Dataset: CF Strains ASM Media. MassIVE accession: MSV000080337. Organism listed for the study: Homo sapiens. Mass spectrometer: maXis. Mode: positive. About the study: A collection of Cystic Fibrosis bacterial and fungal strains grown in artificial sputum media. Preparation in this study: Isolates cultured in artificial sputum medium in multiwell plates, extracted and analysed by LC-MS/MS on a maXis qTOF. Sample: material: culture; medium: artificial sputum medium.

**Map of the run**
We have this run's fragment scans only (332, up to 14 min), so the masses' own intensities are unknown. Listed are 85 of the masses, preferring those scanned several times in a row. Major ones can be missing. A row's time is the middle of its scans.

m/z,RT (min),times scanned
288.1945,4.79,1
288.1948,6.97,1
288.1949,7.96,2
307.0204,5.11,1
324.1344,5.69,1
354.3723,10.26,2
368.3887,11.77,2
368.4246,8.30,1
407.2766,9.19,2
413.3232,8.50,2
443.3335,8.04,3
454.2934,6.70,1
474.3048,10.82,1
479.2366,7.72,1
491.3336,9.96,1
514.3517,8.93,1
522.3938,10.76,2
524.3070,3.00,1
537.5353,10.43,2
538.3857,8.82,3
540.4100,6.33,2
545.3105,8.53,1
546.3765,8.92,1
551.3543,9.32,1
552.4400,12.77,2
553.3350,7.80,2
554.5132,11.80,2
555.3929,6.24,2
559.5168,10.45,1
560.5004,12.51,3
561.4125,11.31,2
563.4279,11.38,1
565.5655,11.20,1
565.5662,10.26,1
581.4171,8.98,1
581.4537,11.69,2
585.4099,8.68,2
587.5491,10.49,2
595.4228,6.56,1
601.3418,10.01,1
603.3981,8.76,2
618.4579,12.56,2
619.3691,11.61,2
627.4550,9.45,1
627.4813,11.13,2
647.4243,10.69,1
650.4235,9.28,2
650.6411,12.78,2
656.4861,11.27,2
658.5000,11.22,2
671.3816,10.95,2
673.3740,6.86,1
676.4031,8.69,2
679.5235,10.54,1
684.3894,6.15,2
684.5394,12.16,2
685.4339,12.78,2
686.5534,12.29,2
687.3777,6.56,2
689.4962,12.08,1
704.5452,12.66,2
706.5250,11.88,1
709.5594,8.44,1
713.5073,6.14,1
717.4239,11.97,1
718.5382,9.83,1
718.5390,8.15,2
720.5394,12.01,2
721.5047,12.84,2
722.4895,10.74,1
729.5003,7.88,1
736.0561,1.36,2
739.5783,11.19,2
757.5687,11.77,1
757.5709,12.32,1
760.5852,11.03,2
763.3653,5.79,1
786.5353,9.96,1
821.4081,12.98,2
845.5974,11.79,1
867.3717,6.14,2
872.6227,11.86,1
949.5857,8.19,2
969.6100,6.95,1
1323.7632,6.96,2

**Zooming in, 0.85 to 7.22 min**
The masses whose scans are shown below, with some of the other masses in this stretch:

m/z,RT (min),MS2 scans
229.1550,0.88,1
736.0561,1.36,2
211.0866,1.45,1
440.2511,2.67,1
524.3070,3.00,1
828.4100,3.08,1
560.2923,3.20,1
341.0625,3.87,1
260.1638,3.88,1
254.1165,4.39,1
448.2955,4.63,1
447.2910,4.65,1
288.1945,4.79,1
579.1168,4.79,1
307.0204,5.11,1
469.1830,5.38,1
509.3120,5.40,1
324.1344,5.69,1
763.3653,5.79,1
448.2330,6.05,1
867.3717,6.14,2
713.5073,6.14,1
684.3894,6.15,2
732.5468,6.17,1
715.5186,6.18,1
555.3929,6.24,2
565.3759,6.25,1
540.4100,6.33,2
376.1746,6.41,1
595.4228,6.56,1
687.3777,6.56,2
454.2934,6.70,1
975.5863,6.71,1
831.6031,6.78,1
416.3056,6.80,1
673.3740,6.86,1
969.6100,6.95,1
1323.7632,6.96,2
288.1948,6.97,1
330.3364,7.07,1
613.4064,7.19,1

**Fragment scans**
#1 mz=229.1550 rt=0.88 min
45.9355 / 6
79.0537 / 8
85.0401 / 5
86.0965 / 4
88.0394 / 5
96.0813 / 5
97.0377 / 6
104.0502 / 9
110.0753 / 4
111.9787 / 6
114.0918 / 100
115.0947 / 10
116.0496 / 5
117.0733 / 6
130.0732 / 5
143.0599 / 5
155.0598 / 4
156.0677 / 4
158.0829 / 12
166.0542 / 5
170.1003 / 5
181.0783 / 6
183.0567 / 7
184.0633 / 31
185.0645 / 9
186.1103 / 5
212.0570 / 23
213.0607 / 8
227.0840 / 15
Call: Ion formula probably C11H21N2O3+.
Annotated peaks:
  m/z 116.0496 C8H6N+
  m/z 114.0918 C6H12NO+
  m/z 104.0502 C7H6N+
  m/z 96.0813 C6H10N+
  m/z 88.0394 C3H6NO2+
  m/z 86.0965 C5H12N+
  m/z 85.0401 C3H5N2O+
  m/z 79.0537 C6H7+

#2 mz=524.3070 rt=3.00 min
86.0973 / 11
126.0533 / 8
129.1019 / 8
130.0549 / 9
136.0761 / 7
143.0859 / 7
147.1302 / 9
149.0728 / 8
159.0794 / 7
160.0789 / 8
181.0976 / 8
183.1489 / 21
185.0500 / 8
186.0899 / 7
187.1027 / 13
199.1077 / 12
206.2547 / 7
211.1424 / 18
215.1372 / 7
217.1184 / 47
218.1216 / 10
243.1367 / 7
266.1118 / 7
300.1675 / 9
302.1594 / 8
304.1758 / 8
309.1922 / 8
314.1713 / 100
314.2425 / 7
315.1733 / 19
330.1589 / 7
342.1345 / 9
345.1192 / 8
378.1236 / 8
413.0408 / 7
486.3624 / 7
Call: Low-mass fragments fit 143.0859 C11H11+, 86.0973 C5H12N+. No formula scored well. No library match.

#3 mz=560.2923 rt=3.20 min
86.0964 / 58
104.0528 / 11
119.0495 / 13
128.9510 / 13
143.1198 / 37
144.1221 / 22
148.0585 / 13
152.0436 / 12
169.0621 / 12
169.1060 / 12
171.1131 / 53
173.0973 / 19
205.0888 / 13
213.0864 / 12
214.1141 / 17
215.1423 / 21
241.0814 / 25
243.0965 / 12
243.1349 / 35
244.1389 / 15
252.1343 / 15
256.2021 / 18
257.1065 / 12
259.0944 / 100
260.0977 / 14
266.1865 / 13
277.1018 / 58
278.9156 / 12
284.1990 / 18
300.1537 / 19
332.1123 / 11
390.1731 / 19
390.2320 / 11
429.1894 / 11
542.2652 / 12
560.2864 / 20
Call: Ion formula probably C24H42N5O10+.
Ranked candidates for C24H41N5O10 [M+H]+:
  CCC(C)C(NC(=O)C(C)NC(=O)C(CC(C)C)NC(=O)C(N)CCC(=O)O)C(=O)NC(CC(=O)O)C(=O)O (0.07)
  CCC(C)C(NC(=O)C(N)CCCCNC(C)=O)C(=O)NC(CCC(=O)O)C(=O)NC(CCC(=O)O)C(=O)O (in silico) (0.04)
  CCC(C)C(N)C(=O)NC(CCC(=O)O)C(=O)NCC(=O)NC(C(=O)NC(CCC(=O)O)C(=O)O)C(C)CC (0.03)
  CCC(C)C(N)C(=O)NC(CCCCNC(C)=O)C(=O)NC(CCC(=O)O)C(=O)NC(CCC(=O)O)C(=O)O (in silico) (0.03)
  not listed (0.83)
Annotated peaks:
  m/z 560.2864 C24H42N5O10+ precursor
  m/z 390.2320 C16H32N5O6+
  m/z 390.1731 C17H28NO9+
  m/z 266.1865 C14H24N3O2+
  m/z 257.1065 C18H13N2+
  m/z 256.2021 C13H26N3O2+
  m/z 252.1343 C12H18N3O3+
  m/z 243.1349 C11H19N2O4+
  m/z 243.0965 C10H15N2O5+
  m/z 241.0814 C10H13N2O5+
  m/z 215.1423 C15H19O+
  m/z 213.0864 C9H13N2O4+
  m/z 173.0973 C12H13O+
  m/z 171.1131 C8H15N2O2+
  m/z 169.0621 C7H9N2O3+
  m/z 119.0495 C8H7O+
  m/z 86.0964 C5H12N+

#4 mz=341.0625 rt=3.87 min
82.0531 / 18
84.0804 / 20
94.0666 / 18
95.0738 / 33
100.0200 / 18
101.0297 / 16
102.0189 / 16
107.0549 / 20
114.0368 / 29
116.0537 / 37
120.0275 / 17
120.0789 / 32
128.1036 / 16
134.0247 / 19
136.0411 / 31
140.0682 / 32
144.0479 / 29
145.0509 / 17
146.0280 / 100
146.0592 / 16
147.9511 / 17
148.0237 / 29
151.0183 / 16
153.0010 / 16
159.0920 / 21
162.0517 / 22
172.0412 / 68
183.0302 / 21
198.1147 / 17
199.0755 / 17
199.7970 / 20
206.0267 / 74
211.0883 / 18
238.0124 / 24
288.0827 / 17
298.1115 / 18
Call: Low-mass fragments fit 102.0189 C3H4NO3+, 84.0804 C5H10N+. Commonly read as 84.0804 (lysine or pipecolate immonium), though other structures fit. No formula scored well. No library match.

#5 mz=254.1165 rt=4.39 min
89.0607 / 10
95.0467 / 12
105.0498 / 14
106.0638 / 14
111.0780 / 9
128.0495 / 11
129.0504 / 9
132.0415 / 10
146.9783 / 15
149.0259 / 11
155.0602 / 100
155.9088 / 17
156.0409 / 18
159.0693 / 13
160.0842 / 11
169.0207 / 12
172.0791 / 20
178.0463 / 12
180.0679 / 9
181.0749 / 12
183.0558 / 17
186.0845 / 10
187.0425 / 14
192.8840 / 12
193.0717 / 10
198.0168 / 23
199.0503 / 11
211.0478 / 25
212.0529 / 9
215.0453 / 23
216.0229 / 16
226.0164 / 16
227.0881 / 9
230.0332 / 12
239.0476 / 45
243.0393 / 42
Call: Low-mass fragments fit 128.0495 C9H6N+, 89.0607 C4H9O2+. No formula scored well. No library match.

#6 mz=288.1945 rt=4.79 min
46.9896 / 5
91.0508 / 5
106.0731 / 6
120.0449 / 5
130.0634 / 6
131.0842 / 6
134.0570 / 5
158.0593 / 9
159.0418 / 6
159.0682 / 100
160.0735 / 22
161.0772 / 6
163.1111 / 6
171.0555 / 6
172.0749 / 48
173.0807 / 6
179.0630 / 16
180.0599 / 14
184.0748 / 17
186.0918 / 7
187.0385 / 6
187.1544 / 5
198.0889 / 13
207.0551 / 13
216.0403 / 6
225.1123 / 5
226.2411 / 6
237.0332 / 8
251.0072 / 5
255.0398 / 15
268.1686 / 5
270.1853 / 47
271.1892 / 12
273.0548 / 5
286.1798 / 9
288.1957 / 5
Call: Ion formula probably C18H26NO2+. Likely class: Quinolines and derivatives.
Annotated peaks:
  m/z 288.1957 C18H26NO2+ precursor
  m/z 270.1853 C18H24NO+ loss of H2O
  m/z 186.0918 C12H12NO+
  m/z 172.0749 C11H10NO+
  m/z 163.1111 C11H15O+
  m/z 158.0593 C10H8NO+
  m/z 131.0842 C10H11+
  m/z 120.0449 C7H6NO+

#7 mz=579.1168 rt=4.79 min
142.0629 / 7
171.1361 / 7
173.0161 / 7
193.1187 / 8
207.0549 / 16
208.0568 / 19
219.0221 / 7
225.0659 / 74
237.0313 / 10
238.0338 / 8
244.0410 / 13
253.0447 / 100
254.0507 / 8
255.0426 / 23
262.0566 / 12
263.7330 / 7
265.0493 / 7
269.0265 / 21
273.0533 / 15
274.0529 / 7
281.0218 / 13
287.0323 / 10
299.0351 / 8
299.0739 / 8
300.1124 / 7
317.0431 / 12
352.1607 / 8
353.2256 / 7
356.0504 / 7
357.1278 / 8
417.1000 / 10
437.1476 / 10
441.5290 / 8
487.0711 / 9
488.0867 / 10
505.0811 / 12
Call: Ion formula probably C27H23N4O9S+. This scan alone may not settle the call.
Annotated peaks:
  m/z 505.0811 C24H17N4O7S+ loss of C3H6O2
  m/z 487.0711 C24H15N4O6S+ loss of C3H8O3
  m/z 274.0529 C14H12NO3S+
  m/z 269.0265 C15H9O3S+
  m/z 262.0566 C9H12NO8+
  m/z 208.0568 C5H10N3O6+
  m/z 173.0161 C9H5N2S+

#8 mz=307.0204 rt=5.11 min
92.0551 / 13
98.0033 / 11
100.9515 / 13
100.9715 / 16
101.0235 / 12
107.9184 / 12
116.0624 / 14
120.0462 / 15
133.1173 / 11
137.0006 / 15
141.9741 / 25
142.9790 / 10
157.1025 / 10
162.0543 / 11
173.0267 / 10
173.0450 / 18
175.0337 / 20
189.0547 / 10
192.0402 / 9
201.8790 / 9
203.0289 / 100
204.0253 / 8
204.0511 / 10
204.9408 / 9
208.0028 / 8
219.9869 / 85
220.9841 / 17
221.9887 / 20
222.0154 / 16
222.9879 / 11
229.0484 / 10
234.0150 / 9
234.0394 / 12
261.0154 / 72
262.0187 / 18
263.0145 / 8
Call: Likely formula C13H10N2O3S2 ([M+H]+, ion C13H11N2O3S2+).
Ranked candidates for C13H10N2O3S2 [M+H]+:
  O=C(O)C1CSC(c2csc(-c3ccccc3O)n2)=N1 (0.13)
  O=C(O)C1CSC(C=Cc2nc3ccc(O)cc3s2)=N1 (0.05)
  not listed (0.82)
Annotated peaks:
  m/z 261.0154 C12H9N2OS2+ loss of CH2O2
  m/z 222.9879 C10H7O2S2+ loss of C3H4N2O
  m/z 220.9841 C9H5N2OS2+ loss of C4H6O2
  m/z 203.0289 C10H7N2OS+
  m/z 189.0547 C11H9O3+
  m/z 175.0337 C9H7N2S+
  m/z 162.0543 C9H8NO2+
  m/z 137.0006 C2H5N2O3S+
  m/z 101.0235 C4H5O3+
  m/z 100.9515 C3HS2+

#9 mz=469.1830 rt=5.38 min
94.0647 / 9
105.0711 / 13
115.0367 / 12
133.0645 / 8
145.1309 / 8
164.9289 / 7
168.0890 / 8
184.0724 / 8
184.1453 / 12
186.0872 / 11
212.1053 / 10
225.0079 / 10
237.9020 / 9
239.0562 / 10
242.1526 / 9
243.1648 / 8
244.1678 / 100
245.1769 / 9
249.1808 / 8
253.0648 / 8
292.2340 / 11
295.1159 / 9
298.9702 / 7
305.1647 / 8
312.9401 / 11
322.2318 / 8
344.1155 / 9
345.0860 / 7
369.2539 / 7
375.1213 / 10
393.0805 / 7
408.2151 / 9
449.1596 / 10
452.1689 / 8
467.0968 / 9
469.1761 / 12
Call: Ion formula probably C24H30NaO8+. This ion alone may not settle the call.
Annotated peaks:
  m/z 245.1769 C13H25O4+
  m/z 239.0562 C11H11O6+
  m/z 133.0645 C9H9O+
  m/z 115.0367 C3H8NaO3+
  m/z 105.0711 C8H9+

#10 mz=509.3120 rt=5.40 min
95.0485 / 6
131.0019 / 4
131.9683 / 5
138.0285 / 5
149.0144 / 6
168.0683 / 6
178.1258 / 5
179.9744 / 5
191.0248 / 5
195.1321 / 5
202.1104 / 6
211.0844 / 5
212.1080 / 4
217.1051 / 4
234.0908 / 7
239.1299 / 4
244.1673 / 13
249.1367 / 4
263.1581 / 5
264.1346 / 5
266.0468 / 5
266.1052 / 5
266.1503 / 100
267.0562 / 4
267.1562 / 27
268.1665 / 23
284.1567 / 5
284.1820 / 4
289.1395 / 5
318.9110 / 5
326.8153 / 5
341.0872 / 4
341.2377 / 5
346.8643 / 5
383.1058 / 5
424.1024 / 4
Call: Ion formula probably C32H42N2NaO2+. This ion alone may not settle the call.
Annotated peaks:
  m/z 268.1665 C16H23NNaO+
  m/z 266.1503 C16H21NNaO+
  m/z 264.1346 C16H19NNaO+
  m/z 244.1673 C14H23NNaO+
  m/z 212.1080 C14H14NO+
  m/z 211.0844 C11H12N2NaO+
  m/z 95.0485 C6H7O+

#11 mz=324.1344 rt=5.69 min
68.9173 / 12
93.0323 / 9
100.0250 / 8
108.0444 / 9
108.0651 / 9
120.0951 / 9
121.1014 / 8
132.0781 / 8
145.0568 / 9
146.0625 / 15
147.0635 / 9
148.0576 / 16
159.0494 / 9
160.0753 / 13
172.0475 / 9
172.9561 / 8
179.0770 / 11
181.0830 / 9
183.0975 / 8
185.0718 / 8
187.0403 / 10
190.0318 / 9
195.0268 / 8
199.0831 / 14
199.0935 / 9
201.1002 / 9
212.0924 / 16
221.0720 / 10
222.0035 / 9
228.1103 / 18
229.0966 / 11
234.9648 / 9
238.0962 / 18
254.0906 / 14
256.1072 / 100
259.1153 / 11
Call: Ion formula probably C18H18N3O3+.
Annotated peaks:
  m/z 256.1072 C14H14N3O2+ loss of C4H4O
  m/z 254.0906 C14H12N3O2+ loss of C4H6O
  m/z 238.0962 C14H12N3O+ loss of C4H6O2
  m/z 229.0966 C13H13N2O2+ loss of C5H5NO
  m/z 221.0720 C14H9N2O+
  m/z 187.0403 C11H7O3+
  m/z 185.0718 C11H9N2O+
  m/z 160.0753 C10H10NO+
  m/z 121.1014 C9H13+
  m/z 108.0651 C3H10NO3+
  m/z 108.0444 C6H6NO+

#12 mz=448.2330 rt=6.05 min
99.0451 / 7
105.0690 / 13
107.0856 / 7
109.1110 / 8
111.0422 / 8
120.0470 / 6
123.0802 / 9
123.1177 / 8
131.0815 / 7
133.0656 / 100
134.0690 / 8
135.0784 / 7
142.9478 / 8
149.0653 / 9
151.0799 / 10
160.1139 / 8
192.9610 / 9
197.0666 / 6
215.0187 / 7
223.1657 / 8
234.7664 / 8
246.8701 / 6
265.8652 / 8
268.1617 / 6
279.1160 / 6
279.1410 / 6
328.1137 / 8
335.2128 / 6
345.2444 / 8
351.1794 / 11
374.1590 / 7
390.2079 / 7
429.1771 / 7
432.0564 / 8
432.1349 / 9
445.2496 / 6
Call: Ion formula probably C24H34NO7+.
Annotated peaks:
  m/z 374.1590 C20H24NO6+ loss of C4H10O
  m/z 351.1794 C19H27O6+ loss of C5H7NO
  m/z 345.2444 C22H33O3+
  m/z 215.0187 C8H7O7+
  m/z 197.0666 C6H13O7+
  m/z 133.0656 C9H9O+
  m/z 123.1177 C9H15+
  m/z 123.0802 C8H11O+
  m/z 107.0856 C8H11+
  m/z 105.0690 C8H9+
  m/z 99.0451 C5H7O2+

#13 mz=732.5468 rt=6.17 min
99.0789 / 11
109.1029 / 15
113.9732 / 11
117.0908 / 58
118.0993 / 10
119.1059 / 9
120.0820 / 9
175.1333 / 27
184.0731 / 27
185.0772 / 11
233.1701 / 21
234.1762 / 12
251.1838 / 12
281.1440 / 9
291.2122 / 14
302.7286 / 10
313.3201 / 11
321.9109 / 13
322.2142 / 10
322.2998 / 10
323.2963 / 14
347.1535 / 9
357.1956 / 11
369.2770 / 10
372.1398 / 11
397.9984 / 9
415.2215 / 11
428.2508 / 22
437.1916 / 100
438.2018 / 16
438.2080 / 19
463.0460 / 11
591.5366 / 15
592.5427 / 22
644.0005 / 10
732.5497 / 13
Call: Low-mass fragments fit 120.0820 C8H10N+, 119.1059 C6H15O2+. No formula scored well. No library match.

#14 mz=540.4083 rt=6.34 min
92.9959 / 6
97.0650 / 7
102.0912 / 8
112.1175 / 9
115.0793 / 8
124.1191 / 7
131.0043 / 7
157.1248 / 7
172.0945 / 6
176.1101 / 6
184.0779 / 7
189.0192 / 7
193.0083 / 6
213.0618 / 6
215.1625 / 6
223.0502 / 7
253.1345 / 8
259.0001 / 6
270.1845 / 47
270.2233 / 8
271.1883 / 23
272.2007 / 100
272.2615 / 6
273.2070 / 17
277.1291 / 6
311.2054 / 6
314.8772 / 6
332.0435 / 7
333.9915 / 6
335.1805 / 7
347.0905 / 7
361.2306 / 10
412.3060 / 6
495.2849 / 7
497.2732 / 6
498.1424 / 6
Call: Candidate ion formulas, none certain: C31H58NO4S+, score 0.17. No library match.

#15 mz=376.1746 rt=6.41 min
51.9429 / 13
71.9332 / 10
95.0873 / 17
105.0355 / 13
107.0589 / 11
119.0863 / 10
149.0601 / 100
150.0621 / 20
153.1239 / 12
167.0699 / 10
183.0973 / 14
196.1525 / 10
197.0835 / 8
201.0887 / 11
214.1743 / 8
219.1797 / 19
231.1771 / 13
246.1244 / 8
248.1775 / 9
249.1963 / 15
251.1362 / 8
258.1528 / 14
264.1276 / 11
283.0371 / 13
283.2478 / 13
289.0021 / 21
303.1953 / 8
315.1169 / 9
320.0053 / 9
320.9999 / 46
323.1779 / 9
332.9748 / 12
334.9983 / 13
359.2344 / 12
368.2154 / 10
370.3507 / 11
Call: Ion formula probably C20H26NO6+. Much of the strong signal is not assigned to this ion.

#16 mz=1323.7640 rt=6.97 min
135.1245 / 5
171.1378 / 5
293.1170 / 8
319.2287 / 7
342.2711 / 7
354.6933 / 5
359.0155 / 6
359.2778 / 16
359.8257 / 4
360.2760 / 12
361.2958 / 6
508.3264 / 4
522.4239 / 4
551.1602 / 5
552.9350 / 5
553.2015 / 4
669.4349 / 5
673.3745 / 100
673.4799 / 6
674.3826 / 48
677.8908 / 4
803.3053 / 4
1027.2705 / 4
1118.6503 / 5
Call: Ion formula probably C64H116NaO26+. This ion alone may not settle the call. Much of the strong signal is not assigned to this ion.

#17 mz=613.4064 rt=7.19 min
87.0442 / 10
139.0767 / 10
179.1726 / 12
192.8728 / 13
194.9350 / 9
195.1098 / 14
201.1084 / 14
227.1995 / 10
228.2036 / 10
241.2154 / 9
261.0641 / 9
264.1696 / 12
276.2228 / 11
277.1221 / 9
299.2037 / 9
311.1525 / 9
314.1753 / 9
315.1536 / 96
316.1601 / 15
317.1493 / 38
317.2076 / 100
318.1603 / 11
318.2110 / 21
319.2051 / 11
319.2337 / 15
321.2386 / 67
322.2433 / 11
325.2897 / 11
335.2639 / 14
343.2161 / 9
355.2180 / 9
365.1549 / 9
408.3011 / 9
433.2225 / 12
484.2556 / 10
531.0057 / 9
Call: Low-mass fragments fit 139.0767 C8H11O2+, 87.0442 C4H7O2+. No formula scored well. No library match.

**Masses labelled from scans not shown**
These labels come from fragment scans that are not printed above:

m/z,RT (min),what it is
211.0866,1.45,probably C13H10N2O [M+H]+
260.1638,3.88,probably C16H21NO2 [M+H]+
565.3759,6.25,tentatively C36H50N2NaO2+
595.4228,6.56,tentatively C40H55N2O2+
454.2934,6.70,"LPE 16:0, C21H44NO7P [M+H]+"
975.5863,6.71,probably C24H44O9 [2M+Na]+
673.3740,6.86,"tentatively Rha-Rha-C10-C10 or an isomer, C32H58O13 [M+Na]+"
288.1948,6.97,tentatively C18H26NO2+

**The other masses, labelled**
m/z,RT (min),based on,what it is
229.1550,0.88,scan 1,tentatively C11H21N2O3+
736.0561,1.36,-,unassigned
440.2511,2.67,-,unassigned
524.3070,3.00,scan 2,unassigned
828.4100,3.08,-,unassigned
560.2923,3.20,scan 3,tentatively C24H42N5O10+
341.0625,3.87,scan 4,unassigned
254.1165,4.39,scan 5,unassigned
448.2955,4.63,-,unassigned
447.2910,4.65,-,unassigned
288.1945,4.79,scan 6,tentatively C18H26NO2+
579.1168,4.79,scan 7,tentatively C27H23N4O9S+
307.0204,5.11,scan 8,probably C13H10N2O3S2 [M+H]+
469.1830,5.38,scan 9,tentatively C24H30NaO8+
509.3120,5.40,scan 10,tentatively C32H42N2NaO2+
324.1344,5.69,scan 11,tentatively C18H18N3O3+
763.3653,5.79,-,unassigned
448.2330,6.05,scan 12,tentatively C24H34NO7+
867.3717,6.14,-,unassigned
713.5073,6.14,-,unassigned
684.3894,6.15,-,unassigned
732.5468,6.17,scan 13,unassigned
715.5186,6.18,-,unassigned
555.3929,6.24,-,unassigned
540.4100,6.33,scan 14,unassigned
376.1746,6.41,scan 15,tentatively C20H26NO6+ (the spectrum may be mixed)
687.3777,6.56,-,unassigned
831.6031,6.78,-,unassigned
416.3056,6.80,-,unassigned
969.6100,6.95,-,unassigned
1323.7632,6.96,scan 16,tentatively C64H116NaO26+ (the spectrum may be mixed)
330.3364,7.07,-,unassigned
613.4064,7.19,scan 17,unassigned